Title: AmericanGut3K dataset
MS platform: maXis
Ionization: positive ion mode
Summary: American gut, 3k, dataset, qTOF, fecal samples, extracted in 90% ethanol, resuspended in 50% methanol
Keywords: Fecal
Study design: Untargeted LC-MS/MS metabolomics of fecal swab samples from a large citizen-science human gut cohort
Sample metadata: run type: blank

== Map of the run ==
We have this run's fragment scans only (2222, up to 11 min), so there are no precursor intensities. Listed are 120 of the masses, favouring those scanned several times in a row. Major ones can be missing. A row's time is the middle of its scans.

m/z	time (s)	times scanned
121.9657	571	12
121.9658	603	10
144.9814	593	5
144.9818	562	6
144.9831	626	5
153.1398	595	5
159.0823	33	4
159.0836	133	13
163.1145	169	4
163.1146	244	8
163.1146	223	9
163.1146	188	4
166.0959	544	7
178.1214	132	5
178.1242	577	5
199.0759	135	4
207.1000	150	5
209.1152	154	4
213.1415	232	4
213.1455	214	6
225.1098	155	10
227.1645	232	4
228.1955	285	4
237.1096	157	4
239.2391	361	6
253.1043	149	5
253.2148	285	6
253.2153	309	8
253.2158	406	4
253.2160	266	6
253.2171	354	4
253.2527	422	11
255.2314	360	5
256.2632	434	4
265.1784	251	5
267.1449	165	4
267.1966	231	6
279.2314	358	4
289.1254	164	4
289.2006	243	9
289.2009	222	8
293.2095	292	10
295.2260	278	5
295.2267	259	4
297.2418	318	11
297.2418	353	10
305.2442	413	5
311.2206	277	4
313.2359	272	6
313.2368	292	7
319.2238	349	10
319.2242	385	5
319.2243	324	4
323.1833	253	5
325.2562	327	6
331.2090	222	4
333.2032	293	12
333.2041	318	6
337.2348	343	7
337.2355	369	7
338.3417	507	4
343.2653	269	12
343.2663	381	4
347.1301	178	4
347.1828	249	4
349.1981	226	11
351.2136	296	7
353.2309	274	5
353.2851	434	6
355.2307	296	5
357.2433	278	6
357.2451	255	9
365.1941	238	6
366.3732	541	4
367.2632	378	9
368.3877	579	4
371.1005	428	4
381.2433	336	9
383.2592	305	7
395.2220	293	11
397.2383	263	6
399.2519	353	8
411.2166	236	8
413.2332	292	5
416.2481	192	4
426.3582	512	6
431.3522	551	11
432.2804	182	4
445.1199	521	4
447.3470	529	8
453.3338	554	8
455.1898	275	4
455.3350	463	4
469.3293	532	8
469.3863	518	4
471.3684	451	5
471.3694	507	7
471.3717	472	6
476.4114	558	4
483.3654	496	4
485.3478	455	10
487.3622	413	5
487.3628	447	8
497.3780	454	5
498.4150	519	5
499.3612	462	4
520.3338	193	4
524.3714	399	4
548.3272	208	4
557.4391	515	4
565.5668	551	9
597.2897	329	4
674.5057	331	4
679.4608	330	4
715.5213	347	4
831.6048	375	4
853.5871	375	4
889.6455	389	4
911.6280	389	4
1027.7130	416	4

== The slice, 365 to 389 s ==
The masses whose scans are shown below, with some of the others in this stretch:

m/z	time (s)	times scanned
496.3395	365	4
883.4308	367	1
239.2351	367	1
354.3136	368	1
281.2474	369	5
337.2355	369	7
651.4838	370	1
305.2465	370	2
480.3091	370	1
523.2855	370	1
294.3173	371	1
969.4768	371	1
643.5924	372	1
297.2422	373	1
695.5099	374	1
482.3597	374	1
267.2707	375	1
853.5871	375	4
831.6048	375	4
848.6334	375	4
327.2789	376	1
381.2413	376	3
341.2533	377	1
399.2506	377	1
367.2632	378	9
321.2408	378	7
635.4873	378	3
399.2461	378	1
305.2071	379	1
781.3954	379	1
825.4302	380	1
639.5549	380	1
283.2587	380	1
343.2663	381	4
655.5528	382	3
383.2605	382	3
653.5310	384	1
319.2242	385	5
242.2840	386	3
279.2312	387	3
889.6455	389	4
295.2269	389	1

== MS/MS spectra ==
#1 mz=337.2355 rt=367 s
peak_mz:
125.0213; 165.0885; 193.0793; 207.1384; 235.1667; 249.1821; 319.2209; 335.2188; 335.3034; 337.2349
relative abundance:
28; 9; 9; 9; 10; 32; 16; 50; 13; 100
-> No confident formula. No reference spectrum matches.

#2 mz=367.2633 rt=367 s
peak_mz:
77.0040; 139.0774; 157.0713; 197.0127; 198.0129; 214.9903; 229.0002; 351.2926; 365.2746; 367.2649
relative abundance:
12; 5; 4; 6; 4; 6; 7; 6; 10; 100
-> No confident formula. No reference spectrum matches.

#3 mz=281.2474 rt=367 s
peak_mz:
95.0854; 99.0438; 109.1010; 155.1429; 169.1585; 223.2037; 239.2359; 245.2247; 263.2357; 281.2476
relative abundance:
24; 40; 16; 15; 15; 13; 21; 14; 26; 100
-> Composition C18H33O2+; not identified further. Confidence 1.00.
Peak formulas, by exact mass: 281.2476 = C18H33O2+ precursor | 263.2357 = C18H31O+ (H2O lost) | 245.2247 = C18H29+ (2 H2O lost) | 239.2359 = C16H31O+ (C2H2O lost) | 223.2037 = C15H27O+ (C3H6O lost) | 169.1585 = C11H21O+ | 155.1429 = C10H19O+ | 109.1010 = C8H13+ | 99.0438 = C5H7O2+ | 95.0854 = C7H11+

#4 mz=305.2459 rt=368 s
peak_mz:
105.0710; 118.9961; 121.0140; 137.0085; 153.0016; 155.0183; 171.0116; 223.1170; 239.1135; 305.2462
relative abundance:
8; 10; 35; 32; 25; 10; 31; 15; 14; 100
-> Best ion formula, uncertain: C20H33O2+. A better scan would help confirm this.

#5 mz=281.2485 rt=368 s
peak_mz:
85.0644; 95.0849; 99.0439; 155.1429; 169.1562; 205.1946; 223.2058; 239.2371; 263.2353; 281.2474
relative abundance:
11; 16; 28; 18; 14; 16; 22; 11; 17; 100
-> Composition C18H33O2+; not identified further. Confidence 1.00.
Peak formulas, by exact mass: 281.2474 = C18H33O2+ precursor | 263.2353 = C18H31O+ (H2O lost) | 239.2371 = C16H31O+ (C2H2O lost) | 223.2058 = C15H27O+ (C3H6O lost) | 205.1946 = C15H25+ (C3H8O2 lost) | 155.1429 = C10H19O+ | 99.0439 = C5H7O2+ | 95.0849 = C7H11+ | 85.0644 = C5H9O+

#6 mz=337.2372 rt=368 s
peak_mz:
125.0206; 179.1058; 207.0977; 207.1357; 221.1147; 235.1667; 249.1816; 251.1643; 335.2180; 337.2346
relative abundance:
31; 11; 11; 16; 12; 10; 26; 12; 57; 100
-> No confident formula. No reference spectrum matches.

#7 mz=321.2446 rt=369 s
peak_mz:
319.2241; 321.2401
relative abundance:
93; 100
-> Best ion formula, uncertain: C20H33O3+. A better scan would help confirm this.

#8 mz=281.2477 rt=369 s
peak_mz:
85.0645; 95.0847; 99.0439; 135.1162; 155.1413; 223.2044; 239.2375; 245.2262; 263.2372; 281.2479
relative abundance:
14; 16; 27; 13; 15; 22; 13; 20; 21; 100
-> Composition C18H33O2+; not identified further. Confidence 1.00.
Peak formulas, by exact mass: 281.2479 = C18H33O2+ precursor | 263.2372 = C18H31O+ (H2O lost) | 245.2262 = C18H29+ (2 H2O lost) | 239.2375 = C16H31O+ (C2H2O lost) | 223.2044 = C15H27O+ (C3H6O lost) | 135.1162 = C10H15+ | 99.0439 = C5H7O2+ | 95.0847 = C7H11+ | 85.0645 = C5H9O+

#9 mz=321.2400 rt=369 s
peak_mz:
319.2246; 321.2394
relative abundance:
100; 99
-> Best ion formula, uncertain: C18H34NaO3+.

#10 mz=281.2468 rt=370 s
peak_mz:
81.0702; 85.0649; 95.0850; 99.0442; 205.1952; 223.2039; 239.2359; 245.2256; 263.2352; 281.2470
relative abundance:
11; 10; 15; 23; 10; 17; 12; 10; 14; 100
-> Composition C18H33O2+; not identified further. Confidence 1.00.
Peak formulas, by exact mass: 281.2470 = C18H33O2+ precursor | 263.2352 = C18H31O+ (H2O lost) | 245.2256 = C18H29+ (2 H2O lost) | 239.2359 = C16H31O+ (C2H2O lost) | 223.2039 = C15H27O+ (C3H6O lost) | 205.1952 = C15H25+ (C3H8O2 lost) | 99.0442 = C5H7O2+ | 95.0850 = C7H11+ | 85.0649 = C5H9O+ | 81.0702 = C6H9+

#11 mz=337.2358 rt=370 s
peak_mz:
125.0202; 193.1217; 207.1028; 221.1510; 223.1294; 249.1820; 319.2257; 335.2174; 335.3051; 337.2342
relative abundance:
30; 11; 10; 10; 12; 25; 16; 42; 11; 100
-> Best ion formula, uncertain: C20H33O4+. This spectrum alone may not be enough to confirm it.

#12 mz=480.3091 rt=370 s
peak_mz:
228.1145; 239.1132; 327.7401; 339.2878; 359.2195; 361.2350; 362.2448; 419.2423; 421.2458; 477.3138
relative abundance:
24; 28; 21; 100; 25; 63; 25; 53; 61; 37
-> lysophosphatidylethanolamine; LPE 18:1; C23H46NO7P; [M+H]+. Double-bond position and branching are not determined.
Peak formulas, by exact mass: 362.2448 = C18H37NO4P+ | 361.2350 = C22H33O4+ | 359.2195 = C15H36O7P+ | 339.2878 = C21H39O3+

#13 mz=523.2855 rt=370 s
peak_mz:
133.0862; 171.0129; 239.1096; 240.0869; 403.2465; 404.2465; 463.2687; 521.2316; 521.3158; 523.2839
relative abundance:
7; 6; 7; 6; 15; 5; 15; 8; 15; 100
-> Best ion formula, uncertain: C26H44NaO9+. A better scan would help confirm this.

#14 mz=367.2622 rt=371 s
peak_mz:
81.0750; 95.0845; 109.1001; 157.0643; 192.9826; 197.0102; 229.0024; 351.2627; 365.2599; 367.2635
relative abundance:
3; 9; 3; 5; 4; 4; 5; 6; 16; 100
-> No confident formula. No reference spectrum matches.

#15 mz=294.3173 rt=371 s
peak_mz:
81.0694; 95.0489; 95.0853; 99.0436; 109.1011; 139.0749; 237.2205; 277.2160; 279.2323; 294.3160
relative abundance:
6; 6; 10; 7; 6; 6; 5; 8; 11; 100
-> By mass alone: 109.1011 C8H13+, 81.0694 C6H9+. No confident formula. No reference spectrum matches.

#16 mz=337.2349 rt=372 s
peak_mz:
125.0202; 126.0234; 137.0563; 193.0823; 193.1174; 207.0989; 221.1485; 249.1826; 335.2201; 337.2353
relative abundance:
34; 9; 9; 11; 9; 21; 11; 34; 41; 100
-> Candidate ion formulas, none certain: C18H34NaO4+ 0.08. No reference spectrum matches.

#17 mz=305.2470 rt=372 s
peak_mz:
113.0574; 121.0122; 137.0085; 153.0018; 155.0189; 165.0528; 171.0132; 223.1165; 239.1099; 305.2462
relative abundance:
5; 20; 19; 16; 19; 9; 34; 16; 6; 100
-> Best ion formula, uncertain: C20H33O2+. A better scan would help confirm this.

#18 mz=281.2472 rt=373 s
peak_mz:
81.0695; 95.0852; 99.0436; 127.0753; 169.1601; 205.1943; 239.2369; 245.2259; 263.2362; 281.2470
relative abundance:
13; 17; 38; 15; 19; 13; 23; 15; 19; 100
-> Composition C18H33O2+; not identified further. Confidence 1.00.
Peak formulas, by exact mass: 281.2470 = C18H33O2+ precursor | 263.2362 = C18H31O+ (H2O lost) | 245.2259 = C18H29+ (2 H2O lost) | 239.2369 = C16H31O+ (C2H2O lost) | 205.1943 = C15H25+ (C3H8O2 lost) | 127.0753 = C7H11O2+ | 99.0436 = C5H7O2+ | 95.0852 = C7H11+ | 81.0695 = C6H9+

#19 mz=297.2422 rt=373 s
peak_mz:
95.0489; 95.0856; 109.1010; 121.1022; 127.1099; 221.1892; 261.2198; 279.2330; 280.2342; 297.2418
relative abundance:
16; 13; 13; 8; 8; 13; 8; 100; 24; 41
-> Composition C18H33O3+; not identified further. Confidence 1.00.
Peak formulas, by exact mass: 297.2418 = C18H33O3+ precursor | 279.2330 = C18H31O2+ (H2O lost) | 261.2198 = C18H29O+ (2 H2O lost) | 221.1892 = C15H25O+ (C3H8O2 lost) | 109.1010 = C8H13+ | 95.0856 = C7H11+ | 95.0489 = C6H7O+

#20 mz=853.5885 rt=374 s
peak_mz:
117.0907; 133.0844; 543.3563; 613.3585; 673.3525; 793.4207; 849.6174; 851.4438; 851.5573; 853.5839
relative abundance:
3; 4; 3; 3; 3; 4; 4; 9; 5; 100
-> Best ion formula, uncertain: C42H86NaO15+. This ion alone may not settle the call.

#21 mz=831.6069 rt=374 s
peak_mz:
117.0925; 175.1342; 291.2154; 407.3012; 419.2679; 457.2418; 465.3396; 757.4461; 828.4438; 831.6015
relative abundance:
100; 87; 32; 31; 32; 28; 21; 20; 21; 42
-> Best ion formula, uncertain: C42H87O15+. A better scan would help confirm this.

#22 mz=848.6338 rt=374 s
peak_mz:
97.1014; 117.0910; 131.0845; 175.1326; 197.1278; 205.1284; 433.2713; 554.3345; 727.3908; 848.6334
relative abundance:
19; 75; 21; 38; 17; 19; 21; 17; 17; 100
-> Best ion formula, uncertain: C42H90NO15+. A better scan would help confirm this.

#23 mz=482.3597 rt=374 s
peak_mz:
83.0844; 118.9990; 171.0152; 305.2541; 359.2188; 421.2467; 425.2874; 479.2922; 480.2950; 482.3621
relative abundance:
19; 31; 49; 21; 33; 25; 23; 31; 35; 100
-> Best ion formula, uncertain: C24H53NO6P+. A better scan would help confirm this.

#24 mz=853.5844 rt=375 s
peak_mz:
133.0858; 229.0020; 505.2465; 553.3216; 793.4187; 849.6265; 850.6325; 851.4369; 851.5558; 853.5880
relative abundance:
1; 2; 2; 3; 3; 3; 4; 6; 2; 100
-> Best ion formula, uncertain: C42H86NaO15+. This ion alone may not settle the call.

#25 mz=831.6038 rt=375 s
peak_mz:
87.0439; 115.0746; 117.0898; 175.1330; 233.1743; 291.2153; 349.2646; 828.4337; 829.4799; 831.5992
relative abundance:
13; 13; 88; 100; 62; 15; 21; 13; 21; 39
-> [M+H]+ of C42H86O15, probably CC(O)COC(C)COC(C)COC(C)COC(C)COC(C)COC(C)COC(C)COC(C)COC(C)COC(C)COC(C)COC(C)COC(C)CO. Confidence 0.72. Class: Organooxygen compounds.
Peak formulas, by exact mass: 831.5992 = C42H87O15+ precursor | 291.2153 = C15H31O5+ | 233.1743 = C12H25O4+ | 175.1330 = C9H19O3+ | 117.0898 = C6H13O2+ | 115.0746 = C6H11O2+ | 87.0439 = C4H7O2+
Candidates for C42H86O15 [M+H]+, with the chance of each: 72% CC(O)COC(C)COC(C)COC(C)COC(C)COC(C)COC(C)COC(C)COC(C)COC(C)COC(C)COC(C)COC(C)COC(C)CO | 28% not listed

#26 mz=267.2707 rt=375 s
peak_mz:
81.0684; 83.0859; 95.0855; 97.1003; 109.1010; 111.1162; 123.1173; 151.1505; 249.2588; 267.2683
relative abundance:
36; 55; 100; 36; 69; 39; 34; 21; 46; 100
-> Neutral losses: H2O to 249.2588. By mass alone: 123.1173 C9H15+. No confident formula. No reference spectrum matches.

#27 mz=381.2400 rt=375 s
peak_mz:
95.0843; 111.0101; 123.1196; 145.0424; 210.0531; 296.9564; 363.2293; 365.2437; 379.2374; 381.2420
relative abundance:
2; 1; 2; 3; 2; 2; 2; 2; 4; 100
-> Best ion formula, uncertain: C18H38O6P+. This ion alone may not settle the call.

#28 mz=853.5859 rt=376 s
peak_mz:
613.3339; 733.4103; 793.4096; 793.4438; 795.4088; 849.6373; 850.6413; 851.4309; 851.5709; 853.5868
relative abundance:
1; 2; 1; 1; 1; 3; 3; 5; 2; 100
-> Appears at about the same time as scan 25, and the two masses fit one molecule, C42H86O15, as [M+H]+ there and [M+Na]+ here. So this ion is probably C42H86NaO15+.

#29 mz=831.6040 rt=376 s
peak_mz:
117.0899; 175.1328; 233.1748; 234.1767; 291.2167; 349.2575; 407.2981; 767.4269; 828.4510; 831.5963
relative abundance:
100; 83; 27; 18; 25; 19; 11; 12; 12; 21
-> [M+H]+ of C42H86O15; best candidate, uncertain: CC(O)COC(C)COC(C)COC(C)COC(C)COC(C)COC(C)COC(C)COC(C)COC(C)COC(C)COC(C)COC(C)COC(C)CO. A better scan would help confirm this. Confidence 0.67.
Peak formulas, by exact mass: 831.5963 = C42H87O15+ precursor | 407.2981 = C21H43O7+ | 349.2575 = C18H37O6+ | 291.2167 = C15H31O5+ | 233.1748 = C12H25O4+ | 175.1328 = C9H19O3+ | 117.0899 = C6H13O2+
Candidates for C42H86O15 [M+H]+, with the chance of each: 67% CC(O)COC(C)COC(C)COC(C)COC(C)COC(C)COC(C)COC(C)COC(C)COC(C)COC(C)COC(C)COC(C)COC(C)CO | 33% not listed

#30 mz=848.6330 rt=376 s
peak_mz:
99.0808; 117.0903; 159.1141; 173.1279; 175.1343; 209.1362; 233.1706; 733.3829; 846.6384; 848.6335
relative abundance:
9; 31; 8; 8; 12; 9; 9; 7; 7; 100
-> Best ion formula, uncertain: C42H90NO15+. A better scan would help confirm this.

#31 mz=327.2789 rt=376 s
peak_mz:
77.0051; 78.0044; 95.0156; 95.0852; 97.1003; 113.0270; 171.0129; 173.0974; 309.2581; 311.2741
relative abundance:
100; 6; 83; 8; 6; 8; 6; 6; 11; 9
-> By mass alone: 97.1003 C7H13+, 95.0852 C7H11+. No confident formula. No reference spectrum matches.

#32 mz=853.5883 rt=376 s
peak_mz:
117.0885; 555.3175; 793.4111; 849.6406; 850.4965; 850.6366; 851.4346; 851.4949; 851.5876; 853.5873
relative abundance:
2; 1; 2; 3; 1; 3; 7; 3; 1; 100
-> Comes out with scan 25, and together they fit one molecule, C42H86O15, as [M+H]+ there and [M+Na]+ here. So this ion is probably C42H86NaO15+.

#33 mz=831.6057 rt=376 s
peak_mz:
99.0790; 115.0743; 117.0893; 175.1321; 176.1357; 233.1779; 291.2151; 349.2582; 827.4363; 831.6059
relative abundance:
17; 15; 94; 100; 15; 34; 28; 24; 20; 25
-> Best ion formula, uncertain: C42H87O15+. A better scan would help confirm this.

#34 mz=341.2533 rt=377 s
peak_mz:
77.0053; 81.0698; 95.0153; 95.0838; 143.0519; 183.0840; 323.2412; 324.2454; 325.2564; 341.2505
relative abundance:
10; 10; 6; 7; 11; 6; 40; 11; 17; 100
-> Neutral losses: H2O to 323.2412. By mass alone: 81.0698 C6H9+. No confident formula. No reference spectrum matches.

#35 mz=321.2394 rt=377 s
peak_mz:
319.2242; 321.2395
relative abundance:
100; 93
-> Best ion formula, uncertain: C18H34NaO3+. This ion alone may not settle the call.

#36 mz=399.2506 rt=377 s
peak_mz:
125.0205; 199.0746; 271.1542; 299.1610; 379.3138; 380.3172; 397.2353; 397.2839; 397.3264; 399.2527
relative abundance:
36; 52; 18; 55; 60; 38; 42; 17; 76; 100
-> Best ion formula, uncertain: C18H40O7P+.

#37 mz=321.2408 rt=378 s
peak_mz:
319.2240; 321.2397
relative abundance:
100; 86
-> Best ion formula, uncertain: C20H33O3+. A better scan would help confirm this.

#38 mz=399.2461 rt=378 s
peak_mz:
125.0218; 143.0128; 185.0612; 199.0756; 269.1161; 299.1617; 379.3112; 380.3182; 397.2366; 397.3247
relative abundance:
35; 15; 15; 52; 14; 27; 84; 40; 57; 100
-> No confident formula. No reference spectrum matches.

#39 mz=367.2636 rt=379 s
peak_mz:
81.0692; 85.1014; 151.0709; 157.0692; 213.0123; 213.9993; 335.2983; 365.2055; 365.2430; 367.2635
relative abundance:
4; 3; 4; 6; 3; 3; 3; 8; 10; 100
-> By mass alone: 85.1014 C6H13+, 81.0692 C6H9+. No confident formula. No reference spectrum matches.

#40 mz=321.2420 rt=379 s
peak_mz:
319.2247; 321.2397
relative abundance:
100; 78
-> Composition C20H33O3+; not identified further.

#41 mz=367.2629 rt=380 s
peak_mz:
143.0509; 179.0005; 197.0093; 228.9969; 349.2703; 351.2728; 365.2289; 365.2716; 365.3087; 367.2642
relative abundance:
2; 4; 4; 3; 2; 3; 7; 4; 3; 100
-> No confident formula. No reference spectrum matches.

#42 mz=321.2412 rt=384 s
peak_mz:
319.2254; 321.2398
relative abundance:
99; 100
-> Best ion formula, uncertain: C20H33O3+. A better scan would help confirm this.

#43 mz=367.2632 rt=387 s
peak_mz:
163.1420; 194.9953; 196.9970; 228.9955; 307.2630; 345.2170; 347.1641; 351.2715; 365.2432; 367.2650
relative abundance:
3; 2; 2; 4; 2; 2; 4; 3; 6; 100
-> Best ion formula, uncertain: C25H35O2+.

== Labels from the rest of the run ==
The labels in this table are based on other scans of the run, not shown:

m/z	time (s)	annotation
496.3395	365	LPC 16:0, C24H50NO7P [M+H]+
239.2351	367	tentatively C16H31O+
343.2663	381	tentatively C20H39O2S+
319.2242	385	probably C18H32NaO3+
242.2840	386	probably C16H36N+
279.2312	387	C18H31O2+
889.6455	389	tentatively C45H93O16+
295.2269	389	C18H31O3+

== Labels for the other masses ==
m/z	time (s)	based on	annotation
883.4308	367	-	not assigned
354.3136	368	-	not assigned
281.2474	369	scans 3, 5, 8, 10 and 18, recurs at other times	C18H33O2+ (perhaps background, or a peak's tail)
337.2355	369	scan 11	tentatively C20H33O4+
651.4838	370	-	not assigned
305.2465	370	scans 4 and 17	tentatively C20H33O2+
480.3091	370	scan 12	LPE 18:1, C23H46NO7P [M+H]+
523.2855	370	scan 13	tentatively C26H44NaO9+
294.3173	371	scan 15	not assigned
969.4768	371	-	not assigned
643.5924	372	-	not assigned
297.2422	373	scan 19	C18H33O3+
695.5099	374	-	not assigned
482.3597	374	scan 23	tentatively C24H53NO6P+
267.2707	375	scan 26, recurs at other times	not assigned (perhaps background, or a peak's tail)
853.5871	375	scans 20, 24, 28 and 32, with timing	probably [M+Na]+ of the molecule that gives 831.6048 (C42H86O15), usually a lab contaminant
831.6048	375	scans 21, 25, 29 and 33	likely CC(O)COC(C)COC(C)COC(C)COC(C)COC(C)COC(C)COC(C)COC(C)COC(C)COC(C)COC(C)COC(C)COC(C)CO, C42H86O15 [M+H]+, usually a lab contaminant
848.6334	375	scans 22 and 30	tentatively C42H90NO15+
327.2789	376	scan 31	not assigned
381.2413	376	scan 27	tentatively C18H38O6P+
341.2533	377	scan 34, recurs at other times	not assigned (perhaps background, or a peak's tail)
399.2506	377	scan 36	tentatively C18H40O7P+
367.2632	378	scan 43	tentatively C25H35O2+
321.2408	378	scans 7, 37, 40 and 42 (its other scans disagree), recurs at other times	tentatively C20H33O3+ (perhaps background, or a peak's tail)
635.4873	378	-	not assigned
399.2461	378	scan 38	not assigned
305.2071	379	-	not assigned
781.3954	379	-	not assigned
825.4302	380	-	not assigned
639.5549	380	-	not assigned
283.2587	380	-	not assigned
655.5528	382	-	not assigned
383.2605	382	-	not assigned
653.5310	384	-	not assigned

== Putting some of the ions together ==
- At 375 s, 2 masses probably come from one molecule, likely CC(O)COC(C)COC(C)COC(C)COC(C)COC(C)COC(C)COC(C)COC(C)COC(C)COC(C)COC(C)COC(C)COC(C)CO (C42H86O15), usually a lab contaminant: 831.6048 [M+H]+ and 853.5871 [M+Na]+.